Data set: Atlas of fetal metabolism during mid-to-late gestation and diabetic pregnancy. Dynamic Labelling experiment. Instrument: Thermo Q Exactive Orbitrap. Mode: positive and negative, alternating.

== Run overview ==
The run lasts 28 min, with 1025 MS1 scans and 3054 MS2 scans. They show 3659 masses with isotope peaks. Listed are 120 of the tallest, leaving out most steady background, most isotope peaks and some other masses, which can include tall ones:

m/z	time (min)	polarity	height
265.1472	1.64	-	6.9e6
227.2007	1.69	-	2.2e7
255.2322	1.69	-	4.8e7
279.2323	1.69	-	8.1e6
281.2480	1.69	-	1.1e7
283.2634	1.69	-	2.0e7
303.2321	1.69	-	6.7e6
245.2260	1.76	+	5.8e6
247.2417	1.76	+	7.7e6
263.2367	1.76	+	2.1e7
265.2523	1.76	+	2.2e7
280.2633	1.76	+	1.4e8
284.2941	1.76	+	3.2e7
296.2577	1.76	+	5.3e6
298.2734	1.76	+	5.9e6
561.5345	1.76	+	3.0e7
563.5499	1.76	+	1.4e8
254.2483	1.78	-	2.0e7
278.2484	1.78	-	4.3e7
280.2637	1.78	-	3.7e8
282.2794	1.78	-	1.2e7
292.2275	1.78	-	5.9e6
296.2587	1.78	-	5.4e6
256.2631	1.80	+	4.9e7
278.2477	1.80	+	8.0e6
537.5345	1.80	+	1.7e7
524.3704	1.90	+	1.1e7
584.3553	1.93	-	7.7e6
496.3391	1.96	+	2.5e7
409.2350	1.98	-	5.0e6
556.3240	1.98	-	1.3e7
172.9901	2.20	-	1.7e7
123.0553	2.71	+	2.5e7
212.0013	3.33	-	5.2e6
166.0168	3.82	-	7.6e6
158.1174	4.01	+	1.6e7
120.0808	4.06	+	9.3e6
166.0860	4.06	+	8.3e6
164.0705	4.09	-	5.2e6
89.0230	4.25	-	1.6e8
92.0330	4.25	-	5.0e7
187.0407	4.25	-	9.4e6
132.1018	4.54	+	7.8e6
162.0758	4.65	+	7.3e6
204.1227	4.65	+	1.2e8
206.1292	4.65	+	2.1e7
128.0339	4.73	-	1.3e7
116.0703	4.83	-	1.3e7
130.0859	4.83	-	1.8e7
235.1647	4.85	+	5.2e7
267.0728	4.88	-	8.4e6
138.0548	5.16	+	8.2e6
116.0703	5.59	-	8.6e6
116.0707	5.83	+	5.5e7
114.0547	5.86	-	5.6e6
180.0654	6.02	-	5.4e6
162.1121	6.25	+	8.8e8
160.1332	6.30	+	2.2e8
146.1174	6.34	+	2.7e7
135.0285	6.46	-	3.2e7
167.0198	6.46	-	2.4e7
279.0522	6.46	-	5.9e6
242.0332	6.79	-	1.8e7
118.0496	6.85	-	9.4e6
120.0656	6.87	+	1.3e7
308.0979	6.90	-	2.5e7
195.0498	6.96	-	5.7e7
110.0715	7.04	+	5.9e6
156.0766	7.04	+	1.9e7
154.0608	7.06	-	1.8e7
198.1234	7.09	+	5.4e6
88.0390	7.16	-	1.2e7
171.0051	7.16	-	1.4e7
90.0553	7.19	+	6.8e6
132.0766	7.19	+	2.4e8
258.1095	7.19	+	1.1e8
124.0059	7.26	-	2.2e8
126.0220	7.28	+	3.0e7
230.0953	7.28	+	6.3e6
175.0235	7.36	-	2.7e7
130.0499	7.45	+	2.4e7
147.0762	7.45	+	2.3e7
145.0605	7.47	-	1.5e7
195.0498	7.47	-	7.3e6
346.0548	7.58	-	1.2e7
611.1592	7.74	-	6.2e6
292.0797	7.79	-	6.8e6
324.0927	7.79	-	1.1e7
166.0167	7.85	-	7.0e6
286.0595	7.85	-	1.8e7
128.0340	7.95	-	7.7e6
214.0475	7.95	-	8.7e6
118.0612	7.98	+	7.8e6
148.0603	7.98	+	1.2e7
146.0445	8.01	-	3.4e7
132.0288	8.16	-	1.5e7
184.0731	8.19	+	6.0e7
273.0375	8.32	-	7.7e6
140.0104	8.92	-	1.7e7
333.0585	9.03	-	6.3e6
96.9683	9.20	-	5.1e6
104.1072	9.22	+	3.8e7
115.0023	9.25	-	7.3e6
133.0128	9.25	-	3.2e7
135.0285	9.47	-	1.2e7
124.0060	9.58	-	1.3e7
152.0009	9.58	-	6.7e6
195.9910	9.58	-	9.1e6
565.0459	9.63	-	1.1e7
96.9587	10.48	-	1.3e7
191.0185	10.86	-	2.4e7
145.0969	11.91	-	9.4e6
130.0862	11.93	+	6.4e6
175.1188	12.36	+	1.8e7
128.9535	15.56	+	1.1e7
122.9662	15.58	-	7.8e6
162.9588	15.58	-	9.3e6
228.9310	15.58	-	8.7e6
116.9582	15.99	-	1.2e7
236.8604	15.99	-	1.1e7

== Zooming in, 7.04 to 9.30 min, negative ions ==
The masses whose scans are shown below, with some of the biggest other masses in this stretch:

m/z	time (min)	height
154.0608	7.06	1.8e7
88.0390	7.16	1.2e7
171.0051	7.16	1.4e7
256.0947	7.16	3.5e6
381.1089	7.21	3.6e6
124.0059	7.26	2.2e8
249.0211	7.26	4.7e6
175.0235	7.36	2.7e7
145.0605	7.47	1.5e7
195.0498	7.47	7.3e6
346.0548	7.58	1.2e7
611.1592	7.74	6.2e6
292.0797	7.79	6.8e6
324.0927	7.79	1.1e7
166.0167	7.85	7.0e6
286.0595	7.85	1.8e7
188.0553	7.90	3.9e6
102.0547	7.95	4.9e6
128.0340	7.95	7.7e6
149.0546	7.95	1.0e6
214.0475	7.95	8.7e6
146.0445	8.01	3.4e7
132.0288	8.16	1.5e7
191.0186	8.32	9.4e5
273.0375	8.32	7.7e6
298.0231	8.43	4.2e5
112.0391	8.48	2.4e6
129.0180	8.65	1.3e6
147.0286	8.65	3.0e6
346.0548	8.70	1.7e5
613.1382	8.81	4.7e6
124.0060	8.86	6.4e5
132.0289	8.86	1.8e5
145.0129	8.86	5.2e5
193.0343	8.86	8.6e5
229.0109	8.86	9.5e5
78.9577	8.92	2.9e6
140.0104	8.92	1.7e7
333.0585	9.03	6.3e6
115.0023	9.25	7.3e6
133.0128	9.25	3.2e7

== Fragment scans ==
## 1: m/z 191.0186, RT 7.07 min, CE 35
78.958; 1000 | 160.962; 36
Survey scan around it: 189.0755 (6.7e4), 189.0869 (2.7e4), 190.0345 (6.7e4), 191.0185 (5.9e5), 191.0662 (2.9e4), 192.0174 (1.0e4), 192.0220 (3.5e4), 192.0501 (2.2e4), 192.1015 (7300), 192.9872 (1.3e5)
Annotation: The ion is C6H7O7-. This scan alone may not settle the call. Some main peaks are unassigned, so the spectrum may be mixed.

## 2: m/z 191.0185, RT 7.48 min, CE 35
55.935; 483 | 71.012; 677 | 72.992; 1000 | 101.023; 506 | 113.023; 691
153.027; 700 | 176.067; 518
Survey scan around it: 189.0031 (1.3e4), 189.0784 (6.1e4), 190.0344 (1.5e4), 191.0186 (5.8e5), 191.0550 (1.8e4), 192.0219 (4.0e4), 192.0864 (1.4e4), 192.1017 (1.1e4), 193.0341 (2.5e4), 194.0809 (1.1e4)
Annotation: The ion is C6H7O7-. This scan alone may not settle the call. Some main peaks are unassigned, so the spectrum may be mixed.

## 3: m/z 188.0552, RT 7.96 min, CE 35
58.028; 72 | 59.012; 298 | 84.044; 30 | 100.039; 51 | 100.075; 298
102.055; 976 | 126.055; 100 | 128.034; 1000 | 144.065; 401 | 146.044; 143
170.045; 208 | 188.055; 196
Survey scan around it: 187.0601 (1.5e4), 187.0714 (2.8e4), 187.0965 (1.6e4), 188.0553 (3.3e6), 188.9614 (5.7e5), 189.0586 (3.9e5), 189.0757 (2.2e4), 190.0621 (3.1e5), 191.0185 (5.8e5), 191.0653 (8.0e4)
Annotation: Tentative composition C7H10NO5-. This ion alone may not settle the call.

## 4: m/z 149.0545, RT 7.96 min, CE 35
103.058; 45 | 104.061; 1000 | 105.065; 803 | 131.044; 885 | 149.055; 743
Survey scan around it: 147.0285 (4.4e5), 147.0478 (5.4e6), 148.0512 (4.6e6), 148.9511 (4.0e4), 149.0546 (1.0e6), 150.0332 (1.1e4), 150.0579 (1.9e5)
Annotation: Precursor loses H2O to 131.044, CO2 to 105.065. No confident formula. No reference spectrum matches.

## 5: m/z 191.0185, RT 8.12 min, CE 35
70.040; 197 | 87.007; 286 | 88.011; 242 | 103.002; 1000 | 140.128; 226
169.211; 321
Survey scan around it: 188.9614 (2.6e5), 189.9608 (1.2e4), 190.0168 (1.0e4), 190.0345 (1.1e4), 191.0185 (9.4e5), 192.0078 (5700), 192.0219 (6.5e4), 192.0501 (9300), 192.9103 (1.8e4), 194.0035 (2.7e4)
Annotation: The ion is C6H7O7-. This scan alone may not settle the call. Some main peaks are unassigned, so the spectrum may be mixed.

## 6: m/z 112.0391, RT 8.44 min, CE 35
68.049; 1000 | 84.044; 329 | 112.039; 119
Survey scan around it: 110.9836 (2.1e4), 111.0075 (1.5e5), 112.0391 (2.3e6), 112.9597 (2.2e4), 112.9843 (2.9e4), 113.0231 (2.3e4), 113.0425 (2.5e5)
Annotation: Precursor loses CO to 84.044, CO2 to 68.049. No confident formula. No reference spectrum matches.

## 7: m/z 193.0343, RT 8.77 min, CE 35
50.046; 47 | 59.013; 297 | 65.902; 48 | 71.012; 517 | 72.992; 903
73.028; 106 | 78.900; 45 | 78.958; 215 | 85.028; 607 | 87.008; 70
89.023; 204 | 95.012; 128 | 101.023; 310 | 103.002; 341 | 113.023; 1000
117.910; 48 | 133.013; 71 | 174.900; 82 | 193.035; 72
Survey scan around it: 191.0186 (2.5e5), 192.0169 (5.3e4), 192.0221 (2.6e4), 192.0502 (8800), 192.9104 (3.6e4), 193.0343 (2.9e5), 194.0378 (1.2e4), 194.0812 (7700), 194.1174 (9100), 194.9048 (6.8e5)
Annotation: The ion is C6H9O7-. This ion alone may not settle the call.

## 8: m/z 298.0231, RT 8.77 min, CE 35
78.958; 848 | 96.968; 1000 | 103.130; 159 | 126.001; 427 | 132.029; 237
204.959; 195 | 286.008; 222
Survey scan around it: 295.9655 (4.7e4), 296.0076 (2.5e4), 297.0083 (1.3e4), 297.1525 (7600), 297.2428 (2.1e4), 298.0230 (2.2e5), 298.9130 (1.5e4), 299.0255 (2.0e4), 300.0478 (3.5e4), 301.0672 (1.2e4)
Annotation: Likely inorganic or metal-containing ion.

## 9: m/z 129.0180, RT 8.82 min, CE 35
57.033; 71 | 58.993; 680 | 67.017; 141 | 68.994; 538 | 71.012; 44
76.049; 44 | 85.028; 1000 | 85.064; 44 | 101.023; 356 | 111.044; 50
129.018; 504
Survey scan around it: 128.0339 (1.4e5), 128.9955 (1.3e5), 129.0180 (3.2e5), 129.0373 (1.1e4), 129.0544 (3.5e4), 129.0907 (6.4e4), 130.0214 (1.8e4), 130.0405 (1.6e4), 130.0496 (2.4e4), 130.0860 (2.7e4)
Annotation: Precursor loses CO to 101.023, CO2 to 85.028. No confident formula. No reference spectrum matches.

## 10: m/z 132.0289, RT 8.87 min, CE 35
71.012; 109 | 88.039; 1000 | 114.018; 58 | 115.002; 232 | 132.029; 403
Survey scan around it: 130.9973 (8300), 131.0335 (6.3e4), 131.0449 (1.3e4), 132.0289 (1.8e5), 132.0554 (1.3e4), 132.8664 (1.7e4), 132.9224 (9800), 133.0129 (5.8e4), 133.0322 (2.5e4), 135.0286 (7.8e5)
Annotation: Precursor loses NH3 to 115.002, CO2 to 88.039. No confident formula. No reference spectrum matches.

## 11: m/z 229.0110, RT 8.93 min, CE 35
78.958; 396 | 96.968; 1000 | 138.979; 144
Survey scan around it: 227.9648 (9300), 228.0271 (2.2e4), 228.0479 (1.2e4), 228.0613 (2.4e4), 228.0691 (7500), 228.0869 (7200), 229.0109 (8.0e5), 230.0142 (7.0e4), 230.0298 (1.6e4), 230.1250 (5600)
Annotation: The ion is C5H10O8P-. This ion alone may not settle the call.

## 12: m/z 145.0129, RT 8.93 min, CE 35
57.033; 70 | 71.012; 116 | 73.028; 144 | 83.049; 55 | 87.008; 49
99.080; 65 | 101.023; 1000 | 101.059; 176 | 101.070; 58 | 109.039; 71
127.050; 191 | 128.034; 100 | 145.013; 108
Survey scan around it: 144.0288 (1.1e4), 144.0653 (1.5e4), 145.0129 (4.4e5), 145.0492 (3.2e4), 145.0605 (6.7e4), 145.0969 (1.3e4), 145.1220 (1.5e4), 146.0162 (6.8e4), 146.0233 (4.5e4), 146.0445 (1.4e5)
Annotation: The ion is C5H5O5-.

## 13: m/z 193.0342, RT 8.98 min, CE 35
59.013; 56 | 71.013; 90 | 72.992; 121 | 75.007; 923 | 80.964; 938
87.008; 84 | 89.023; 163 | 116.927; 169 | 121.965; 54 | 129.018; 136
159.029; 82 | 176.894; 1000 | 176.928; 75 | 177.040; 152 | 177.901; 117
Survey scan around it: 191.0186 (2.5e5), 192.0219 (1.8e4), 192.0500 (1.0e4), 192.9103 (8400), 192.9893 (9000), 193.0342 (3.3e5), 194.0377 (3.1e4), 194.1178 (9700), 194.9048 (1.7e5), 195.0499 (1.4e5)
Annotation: The ion is C6H9O7-. This scan alone may not settle the call. Some main peaks are unassigned, so the spectrum may be mixed.

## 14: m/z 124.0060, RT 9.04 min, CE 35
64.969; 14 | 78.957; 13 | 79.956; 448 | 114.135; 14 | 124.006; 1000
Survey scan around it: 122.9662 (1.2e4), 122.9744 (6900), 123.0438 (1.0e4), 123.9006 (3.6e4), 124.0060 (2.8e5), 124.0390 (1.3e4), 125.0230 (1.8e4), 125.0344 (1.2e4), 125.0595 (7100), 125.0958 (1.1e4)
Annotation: Likely inorganic or metal-containing ion.

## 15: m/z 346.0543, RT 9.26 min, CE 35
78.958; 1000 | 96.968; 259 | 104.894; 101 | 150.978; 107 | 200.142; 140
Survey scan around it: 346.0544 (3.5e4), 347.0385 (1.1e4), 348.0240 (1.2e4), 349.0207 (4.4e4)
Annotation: Likely formula C10H14N5O7P ([M-H]-, ion C10H13N5O7P-).

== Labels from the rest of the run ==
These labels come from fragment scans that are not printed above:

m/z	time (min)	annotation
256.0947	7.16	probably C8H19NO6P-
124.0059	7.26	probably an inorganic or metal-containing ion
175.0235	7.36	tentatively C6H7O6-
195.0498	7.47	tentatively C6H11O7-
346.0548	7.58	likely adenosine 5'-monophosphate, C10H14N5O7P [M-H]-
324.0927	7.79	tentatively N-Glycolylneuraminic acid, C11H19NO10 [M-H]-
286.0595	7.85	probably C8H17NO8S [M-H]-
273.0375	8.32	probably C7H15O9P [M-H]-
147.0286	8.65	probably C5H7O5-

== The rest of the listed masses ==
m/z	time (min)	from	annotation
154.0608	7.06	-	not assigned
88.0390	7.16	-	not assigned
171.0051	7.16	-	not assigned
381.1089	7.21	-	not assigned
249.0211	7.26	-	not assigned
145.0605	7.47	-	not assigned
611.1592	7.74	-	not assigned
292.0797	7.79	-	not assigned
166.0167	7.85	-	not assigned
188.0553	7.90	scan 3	tentatively C7H10NO5-
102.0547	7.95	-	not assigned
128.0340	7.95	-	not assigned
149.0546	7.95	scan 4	not assigned
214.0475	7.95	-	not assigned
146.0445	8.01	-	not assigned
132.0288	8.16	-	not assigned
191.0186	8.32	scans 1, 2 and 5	probably C6H7O7- (the spectrum may be mixed)
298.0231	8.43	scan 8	probably an inorganic or metal-containing ion
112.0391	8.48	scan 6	not assigned
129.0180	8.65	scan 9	not assigned
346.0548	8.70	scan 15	probably C10H14N5O7P [M-H]-
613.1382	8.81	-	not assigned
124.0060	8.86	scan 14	probably an inorganic or metal-containing ion
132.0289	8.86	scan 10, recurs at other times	not assigned (perhaps background, or a peak's tail)
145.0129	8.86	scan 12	probably C5H5O5-
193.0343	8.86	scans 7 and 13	probably C6H9O7-
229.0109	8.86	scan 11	probably C5H10O8P-
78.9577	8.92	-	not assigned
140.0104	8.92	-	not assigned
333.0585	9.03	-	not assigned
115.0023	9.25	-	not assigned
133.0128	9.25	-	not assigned